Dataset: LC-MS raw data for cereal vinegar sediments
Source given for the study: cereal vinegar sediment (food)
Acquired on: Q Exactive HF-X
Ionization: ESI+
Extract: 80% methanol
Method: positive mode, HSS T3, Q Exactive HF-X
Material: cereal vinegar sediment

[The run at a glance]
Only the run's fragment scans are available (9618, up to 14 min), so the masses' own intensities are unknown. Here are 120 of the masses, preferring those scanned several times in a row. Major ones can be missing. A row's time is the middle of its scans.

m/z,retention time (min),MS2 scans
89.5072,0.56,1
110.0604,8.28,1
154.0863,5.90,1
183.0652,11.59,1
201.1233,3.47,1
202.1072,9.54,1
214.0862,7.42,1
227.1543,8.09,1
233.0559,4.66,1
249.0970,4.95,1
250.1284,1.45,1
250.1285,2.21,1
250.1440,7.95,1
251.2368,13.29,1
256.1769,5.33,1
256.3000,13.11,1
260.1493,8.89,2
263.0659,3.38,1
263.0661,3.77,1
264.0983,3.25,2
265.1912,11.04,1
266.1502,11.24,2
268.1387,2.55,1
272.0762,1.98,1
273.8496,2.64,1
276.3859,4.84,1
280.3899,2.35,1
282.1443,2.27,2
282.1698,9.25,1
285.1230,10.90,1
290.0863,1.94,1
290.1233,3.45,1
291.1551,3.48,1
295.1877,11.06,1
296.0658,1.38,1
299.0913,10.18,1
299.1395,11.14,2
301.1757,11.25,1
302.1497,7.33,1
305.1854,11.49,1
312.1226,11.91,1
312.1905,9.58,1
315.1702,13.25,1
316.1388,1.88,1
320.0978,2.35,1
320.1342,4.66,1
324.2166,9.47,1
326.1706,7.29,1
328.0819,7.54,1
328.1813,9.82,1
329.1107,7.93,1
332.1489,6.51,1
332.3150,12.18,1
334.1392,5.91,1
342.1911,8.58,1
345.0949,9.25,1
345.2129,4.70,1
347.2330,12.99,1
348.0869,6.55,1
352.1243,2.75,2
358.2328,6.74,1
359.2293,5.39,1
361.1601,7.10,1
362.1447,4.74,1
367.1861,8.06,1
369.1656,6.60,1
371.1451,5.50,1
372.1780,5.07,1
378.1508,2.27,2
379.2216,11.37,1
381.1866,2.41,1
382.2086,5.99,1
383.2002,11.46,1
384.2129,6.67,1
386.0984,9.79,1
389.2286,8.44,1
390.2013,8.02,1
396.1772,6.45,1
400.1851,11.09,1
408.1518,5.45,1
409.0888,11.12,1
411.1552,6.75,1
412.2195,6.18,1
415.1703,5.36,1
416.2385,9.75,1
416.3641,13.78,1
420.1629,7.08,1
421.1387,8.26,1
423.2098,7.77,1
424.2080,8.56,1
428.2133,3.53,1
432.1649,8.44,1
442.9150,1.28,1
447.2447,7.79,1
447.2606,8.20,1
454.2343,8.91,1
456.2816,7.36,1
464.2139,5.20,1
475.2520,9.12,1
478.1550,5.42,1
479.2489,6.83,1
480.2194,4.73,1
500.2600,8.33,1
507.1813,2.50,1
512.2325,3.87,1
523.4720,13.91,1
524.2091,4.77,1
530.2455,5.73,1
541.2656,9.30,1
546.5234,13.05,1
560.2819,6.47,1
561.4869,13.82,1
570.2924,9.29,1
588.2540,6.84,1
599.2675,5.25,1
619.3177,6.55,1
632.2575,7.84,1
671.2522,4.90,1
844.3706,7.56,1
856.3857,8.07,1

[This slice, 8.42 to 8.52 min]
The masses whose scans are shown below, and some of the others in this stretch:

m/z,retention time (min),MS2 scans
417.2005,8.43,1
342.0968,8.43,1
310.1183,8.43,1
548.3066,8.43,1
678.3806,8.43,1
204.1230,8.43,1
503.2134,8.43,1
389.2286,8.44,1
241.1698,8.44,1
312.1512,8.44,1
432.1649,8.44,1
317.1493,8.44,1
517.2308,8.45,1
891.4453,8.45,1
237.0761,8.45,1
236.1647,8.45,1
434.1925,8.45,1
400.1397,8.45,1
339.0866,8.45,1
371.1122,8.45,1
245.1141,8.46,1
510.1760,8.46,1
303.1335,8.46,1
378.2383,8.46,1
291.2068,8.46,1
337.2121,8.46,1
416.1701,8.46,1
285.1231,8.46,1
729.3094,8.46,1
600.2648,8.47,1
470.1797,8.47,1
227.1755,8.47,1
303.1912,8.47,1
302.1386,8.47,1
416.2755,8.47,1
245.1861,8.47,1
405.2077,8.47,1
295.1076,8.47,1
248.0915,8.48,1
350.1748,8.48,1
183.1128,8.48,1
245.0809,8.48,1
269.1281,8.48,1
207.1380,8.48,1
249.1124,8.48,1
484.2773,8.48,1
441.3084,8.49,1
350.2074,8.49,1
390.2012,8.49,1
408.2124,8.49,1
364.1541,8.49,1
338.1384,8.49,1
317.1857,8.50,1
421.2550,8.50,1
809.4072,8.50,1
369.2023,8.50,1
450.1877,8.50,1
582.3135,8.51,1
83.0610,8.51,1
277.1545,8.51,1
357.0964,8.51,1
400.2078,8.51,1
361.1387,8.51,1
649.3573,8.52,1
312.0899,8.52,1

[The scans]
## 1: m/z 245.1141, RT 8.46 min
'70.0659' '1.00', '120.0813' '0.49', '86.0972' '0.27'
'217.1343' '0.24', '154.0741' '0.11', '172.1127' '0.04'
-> Ion formula C10H17N2O5+; adduct and structure open. Possibly formed in the source. (p = 1.00)

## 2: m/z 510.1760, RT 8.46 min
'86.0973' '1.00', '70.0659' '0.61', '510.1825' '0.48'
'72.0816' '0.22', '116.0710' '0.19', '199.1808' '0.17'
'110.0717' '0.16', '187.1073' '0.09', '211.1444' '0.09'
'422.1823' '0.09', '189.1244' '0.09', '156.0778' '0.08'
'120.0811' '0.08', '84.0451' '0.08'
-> Low-mass fragments fit 116.0710 C5H10NO2+, 110.0717 C5H8N3+, 86.0973 C5H12N+, 72.0816 C4H10N+, 70.0659 C4H8N+.

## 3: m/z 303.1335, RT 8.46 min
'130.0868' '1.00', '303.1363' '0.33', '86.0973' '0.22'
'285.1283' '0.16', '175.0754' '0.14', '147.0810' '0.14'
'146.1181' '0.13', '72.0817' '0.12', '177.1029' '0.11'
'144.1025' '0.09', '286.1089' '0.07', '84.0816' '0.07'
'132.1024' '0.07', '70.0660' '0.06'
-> Ion formula C16H19N2O4+; adduct and structure open. (p = 0.96)

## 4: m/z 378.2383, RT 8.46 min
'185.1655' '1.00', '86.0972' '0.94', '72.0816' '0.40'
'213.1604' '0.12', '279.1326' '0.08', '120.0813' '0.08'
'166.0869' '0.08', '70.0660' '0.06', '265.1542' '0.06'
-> C20H32N3O4+; most likely C20H31N3O4 as [M+H]+. No structure assigned. (p = 0.98). Class: Polypeptides.
Chance of each structure for C20H31N3O4 [M+H]+: Ile-Val-Phe, CCC(C)C(N)C(=O)NC(C(=O)NC(Cc1ccccc1)C(=O)O)C(C)C, p=0.44; Leu-Val-Phe, CC(C)CC(N)C(=O)NC(C(=O)NC(Cc1ccccc1)C(=O)O)C(C)C, p=0.04; Val-Ile-Phe, CCC(C)C(NC(=O)C(N)C(C)C)C(=O)NC(Cc1ccccc1)C(=O)O, p=0.03; none of these, p=0.49

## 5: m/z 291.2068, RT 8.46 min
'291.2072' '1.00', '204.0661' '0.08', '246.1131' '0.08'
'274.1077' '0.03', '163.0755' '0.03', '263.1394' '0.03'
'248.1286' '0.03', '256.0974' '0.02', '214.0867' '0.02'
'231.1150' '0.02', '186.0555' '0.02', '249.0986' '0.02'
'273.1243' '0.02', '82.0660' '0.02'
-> Low-mass fragments fit 82.0660 C5H8N+.

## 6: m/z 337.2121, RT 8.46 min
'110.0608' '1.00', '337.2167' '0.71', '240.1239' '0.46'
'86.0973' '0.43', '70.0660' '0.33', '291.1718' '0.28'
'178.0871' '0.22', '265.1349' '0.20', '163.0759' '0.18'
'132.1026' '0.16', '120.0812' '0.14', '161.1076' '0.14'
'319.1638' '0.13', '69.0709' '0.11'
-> Precursor loses C2H6O to 291.1718. Tentative formulas, best first: C18H29N2O4+ 0.51. Top candidate: [M+H]+ of C18H28N2O4. Under C18H29N2O4+: peaks explained: 240.1239 C12H18NO4+, 110.0608 C6H8NO+.

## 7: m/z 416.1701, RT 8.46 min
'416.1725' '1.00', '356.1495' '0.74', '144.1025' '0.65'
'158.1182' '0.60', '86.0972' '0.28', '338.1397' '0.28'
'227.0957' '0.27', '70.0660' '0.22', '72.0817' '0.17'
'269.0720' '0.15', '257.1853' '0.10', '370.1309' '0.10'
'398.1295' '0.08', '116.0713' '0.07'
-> The ion is best explained as C22H26NO7+.

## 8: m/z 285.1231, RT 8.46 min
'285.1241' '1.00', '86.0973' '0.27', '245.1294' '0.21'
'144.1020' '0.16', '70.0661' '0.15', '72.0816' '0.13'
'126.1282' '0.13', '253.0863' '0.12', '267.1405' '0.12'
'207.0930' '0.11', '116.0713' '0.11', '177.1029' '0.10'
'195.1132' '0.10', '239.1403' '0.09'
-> Fragments: 207.0930 C14H11N2+, 116.0713 C5H10NO2+, 72.0816 C4H10N+, 70.0661 C4H8N+. Ion formula probably C16H17N2O3+.

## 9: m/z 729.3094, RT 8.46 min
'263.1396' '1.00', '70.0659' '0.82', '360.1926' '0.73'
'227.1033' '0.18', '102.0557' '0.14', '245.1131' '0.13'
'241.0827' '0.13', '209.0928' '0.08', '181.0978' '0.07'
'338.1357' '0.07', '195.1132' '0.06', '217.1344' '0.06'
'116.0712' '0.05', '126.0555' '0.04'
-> Low-mass fragments fit 102.0557 C4H8NO2+, 70.0659 C4H8N+.

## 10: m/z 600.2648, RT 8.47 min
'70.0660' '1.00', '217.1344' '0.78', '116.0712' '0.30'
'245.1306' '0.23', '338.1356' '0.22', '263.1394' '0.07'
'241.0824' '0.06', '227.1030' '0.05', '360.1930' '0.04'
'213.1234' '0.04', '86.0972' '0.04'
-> Low-mass fragments fit 116.0712 C5H10NO2+, 70.0660 C4H8N+.

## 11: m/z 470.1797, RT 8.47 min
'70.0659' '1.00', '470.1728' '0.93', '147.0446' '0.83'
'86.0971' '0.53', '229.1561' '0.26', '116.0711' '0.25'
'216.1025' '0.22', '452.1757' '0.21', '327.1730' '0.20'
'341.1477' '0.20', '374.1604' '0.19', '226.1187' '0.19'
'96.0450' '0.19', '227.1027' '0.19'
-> Low-mass fragments fit 116.0711 C5H10NO2+, 96.0450 C5H6NO+, 86.0971 C5H12N+, 70.0659 C4H8N+.

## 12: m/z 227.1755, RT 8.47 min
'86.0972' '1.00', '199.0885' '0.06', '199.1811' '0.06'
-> Assigned product ions: 199.1811 C11H23N2O+, 86.0972 C5H12N+. Ion formula C12H23N2O2+; adduct and structure open. (p = 0.99)

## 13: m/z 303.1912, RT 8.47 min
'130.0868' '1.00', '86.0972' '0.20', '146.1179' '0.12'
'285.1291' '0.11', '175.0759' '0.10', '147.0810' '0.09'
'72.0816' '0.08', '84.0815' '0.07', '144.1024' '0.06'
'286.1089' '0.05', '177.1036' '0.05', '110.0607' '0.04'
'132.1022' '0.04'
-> Low-mass fragments fit 144.1024 C7H14NO2+, 130.0868 C6H12NO2+, 86.0972 C5H12N+, 84.0815 C5H10N+, 72.0816 C4H10N+. Tentative formulas, best first: C14H27N2O5+ 0.45.

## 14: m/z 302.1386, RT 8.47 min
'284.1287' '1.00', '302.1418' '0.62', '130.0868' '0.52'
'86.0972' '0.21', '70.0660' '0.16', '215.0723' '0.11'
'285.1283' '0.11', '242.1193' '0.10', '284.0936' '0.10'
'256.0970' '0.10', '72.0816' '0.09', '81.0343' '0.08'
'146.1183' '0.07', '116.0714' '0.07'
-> Assigned ions: 284.1287 C17H18NO3+, 256.0970 C15H14NO3+, 242.1193 C15H16NO2+, 130.0868 C6H12NO2+, 86.0972 C5H12N+, 70.0660 C4H8N+. Ion formula C17H20NO4+; adduct and structure open. (p = 1.00)

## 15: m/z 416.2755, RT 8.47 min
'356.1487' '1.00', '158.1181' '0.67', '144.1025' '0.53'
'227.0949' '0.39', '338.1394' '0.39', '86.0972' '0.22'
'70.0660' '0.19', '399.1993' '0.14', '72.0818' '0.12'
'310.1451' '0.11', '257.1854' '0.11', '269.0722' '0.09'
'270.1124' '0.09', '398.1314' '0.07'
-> Low-mass fragments fit 158.1181 C8H16NO2+, 144.1025 C7H14NO2+, 86.0972 C5H12N+, 70.0660 C4H8N+.

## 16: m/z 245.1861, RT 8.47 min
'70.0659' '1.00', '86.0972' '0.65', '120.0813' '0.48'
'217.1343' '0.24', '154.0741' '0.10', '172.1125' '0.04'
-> C12H25N2O3+; most likely C12H24N2O3 as [M+H]+. No structure assigned. (p = 0.98).
Chance of each structure for C12H24N2O3 [M+H]+: Isoleucylisoleucine, CCC(C)C(N)C(=O)NC(C(=O)O)C(C)CC, p=0.08; H-Leu-Ile-OH, CCC(C)C(NC(=O)C(N)CC(C)C)C(=O)O, p=0.06; Leucylleucine, CC(C)CC(N)C(=O)NC(CC(C)C)C(=O)O, p=0.05; H-Ile-Leu-OH, CCC(C)C(N)C(=O)NC(CC(C)C)C(=O)O, p=0.04; none of these, p=0.77

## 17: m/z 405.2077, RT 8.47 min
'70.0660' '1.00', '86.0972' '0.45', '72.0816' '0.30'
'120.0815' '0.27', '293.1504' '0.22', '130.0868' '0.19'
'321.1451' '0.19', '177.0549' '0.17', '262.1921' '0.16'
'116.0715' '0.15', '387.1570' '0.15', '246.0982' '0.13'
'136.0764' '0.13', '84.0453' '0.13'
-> Low-mass fragments fit 130.0868 C6H12NO2+, 120.0815 C8H10N+, 86.0972 C5H12N+, 72.0816 C4H10N+, 70.0660 C4H8N+.

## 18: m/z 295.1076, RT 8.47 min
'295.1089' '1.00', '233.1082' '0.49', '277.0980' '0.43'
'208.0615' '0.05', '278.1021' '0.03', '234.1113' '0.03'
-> Peaks explained: 277.0980 C17H13N2O2+, 233.1082 C16H13N2+. Level 4: C17H14N2O3 | [M+H]+.

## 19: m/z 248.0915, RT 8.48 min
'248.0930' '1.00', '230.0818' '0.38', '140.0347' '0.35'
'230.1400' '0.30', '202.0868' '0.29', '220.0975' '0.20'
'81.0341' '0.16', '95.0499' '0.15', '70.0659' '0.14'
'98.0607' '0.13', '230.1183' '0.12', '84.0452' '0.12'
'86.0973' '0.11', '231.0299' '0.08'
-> Assigned product ions: 230.0818 C13H12NO3+, 220.0975 C12H14NO3+, 202.0868 C12H12NO2+, 140.0347 C6H6NO3+. Ion formula C13H14NO4+; adduct and structure open. (p = 0.97).
Chance of each structure for C13H13NO4 [M+H]+: 2-(furan-2-ylmethylamino)-2-(4-hydroxyphenyl)acetic acid, O=C(O)C(NCc1ccco1)c1ccc(O)cc1, p=0.06; 2-(but-2-ynoylamino)-3-(4-hydroxyphenyl)propanoic acid, CC#CC(=O)NC(Cc1ccc(O)cc1)C(=O)O, p=0.06; none of these, p=0.88

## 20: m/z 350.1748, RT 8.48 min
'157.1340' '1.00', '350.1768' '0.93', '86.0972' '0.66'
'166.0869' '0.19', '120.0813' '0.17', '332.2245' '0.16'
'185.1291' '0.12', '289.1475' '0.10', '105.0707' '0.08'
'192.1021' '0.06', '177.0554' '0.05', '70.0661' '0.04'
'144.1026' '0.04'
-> Low-mass fragments fit 157.1340 C8H17N2O+, 120.0813 C8H10N+, 105.0707 C8H9+, 86.0972 C5H12N+.

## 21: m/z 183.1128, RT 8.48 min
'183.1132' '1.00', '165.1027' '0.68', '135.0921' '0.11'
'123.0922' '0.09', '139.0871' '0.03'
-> Ion formula C9H15N2O2+; adduct and structure open. (p = 0.99)

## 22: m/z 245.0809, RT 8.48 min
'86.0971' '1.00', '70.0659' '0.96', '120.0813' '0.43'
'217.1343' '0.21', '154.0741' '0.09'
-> Low-mass fragments fit 86.0971 C5H12N+, 70.0659 C4H8N+.

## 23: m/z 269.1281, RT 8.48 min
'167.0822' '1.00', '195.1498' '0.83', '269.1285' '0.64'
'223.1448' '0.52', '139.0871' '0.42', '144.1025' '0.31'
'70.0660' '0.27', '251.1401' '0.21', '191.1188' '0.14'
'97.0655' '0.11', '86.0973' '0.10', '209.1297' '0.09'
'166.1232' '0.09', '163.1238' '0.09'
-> Ion formula probably C16H17N2O2+. This spectrum alone may not be enough to confirm it.

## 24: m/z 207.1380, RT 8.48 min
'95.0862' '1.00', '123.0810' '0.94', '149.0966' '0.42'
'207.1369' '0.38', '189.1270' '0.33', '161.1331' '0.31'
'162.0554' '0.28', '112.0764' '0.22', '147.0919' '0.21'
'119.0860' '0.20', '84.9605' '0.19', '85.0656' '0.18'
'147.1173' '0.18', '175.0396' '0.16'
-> Ion formula C13H19O2+; adduct and structure open. (p = 0.99)

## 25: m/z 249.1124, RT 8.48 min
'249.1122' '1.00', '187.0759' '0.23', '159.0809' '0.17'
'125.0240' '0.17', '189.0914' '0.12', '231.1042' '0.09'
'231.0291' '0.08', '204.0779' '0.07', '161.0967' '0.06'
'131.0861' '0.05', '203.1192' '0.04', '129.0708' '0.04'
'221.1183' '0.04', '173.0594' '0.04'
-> Ion formula C14H17O4+; adduct and structure open. (p = 0.99)

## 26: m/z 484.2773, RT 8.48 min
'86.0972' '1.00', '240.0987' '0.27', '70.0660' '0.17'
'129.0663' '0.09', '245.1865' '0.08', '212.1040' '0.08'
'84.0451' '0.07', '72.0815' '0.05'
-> Assigned product ions: 245.1865 C12H25N2O3+, 240.0987 C10H14N3O4+, 212.1040 C9H14N3O3+, 129.0663 C5H9N2O2+, 86.0972 C5H12N+, 70.0660 C4H8N+. C22H38N5O7+; most likely C22H37N5O7 as [M+H]+. No structure assigned. (p = 0.85).
Chance of each structure for C22H37N5O7 [M+H]+: CCC(C)C(NC(=O)C(NC(=O)C(CCC(N)=O)NC(=O)C1CCC(=O)N1)C(C)CC)C(=O)O (in silico), p=0.06; CCC(C)C(NC(=O)C(CCC(N)=O)NC(=O)C1CCC(=O)N1)C(=O)NC(CC(C)C)C(=O)O (in silico), p=0.04; none of these, p=0.90

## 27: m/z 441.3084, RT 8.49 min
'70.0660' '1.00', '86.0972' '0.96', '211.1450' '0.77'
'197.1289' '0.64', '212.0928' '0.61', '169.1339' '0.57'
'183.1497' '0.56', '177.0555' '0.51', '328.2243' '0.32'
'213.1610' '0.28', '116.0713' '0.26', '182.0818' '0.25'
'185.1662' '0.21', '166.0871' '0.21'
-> Fragment formulas: 212.0928 C10H14NO4+, 211.1450 C11H19N2O2+, 197.1289 C10H17N2O2+, 169.1339 C9H17N2O+, 86.0972 C5H12N+, 70.0660 C4H8N+. C22H41N4O5+; most likely C22H40N4O5 as [M+H]+. No structure assigned. (p = 0.97)

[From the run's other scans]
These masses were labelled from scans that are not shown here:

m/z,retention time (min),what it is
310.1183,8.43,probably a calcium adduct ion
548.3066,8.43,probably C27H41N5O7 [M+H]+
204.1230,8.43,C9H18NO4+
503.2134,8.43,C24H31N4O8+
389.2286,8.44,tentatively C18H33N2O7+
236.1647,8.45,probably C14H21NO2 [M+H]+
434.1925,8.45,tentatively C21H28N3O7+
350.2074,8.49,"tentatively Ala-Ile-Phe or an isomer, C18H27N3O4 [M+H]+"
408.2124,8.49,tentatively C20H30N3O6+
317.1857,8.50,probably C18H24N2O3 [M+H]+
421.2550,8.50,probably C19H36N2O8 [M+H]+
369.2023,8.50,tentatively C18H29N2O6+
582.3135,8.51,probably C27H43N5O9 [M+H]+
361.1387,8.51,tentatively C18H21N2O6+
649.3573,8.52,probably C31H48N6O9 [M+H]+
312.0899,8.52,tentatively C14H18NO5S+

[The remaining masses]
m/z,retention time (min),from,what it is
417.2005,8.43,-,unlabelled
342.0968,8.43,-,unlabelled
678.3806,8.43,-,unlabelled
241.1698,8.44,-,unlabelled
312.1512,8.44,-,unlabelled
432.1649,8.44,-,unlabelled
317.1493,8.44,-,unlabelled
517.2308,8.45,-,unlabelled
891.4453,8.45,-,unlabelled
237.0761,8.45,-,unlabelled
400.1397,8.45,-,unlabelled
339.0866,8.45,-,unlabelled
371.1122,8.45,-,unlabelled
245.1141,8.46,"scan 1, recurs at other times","C10H17N2O5+ (perhaps background, or a peak's tail)"
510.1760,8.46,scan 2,unlabelled
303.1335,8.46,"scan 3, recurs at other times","C16H19N2O4+ (perhaps background, or a peak's tail)"
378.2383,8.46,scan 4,probably C20H31N3O4 [M+H]+
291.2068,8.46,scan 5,unlabelled
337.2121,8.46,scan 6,unlabelled
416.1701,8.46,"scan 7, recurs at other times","C22H26NO7+ (perhaps background, or a peak's tail)"
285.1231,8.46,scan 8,tentatively C16H17N2O3+
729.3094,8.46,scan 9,unlabelled
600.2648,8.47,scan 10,unlabelled
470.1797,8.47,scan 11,unlabelled
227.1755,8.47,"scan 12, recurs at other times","C12H23N2O2+ (perhaps background, or a peak's tail)"
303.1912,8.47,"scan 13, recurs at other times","unlabelled (perhaps background, or a peak's tail)"
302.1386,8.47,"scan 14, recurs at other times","C17H20NO4+ (perhaps background, or a peak's tail)"
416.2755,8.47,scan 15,unlabelled
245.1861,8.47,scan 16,probably C12H24N2O3 [M+H]+
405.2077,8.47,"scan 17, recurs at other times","unlabelled (perhaps background, or a peak's tail)"
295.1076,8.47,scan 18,probably C17H14N2O3 [M+H]+
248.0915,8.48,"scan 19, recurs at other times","C13H14NO4+ (perhaps background, or a peak's tail)"
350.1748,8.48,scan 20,unlabelled
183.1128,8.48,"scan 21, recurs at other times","C9H15N2O2+ (perhaps background, or a peak's tail)"
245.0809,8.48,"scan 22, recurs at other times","unlabelled (perhaps background, or a peak's tail)"
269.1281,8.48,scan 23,tentatively C16H17N2O2+
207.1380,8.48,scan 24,C13H19O2+
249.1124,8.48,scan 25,C14H17O4+
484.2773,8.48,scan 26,probably C22H37N5O7 [M+H]+
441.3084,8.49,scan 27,probably C22H40N4O5 [M+H]+
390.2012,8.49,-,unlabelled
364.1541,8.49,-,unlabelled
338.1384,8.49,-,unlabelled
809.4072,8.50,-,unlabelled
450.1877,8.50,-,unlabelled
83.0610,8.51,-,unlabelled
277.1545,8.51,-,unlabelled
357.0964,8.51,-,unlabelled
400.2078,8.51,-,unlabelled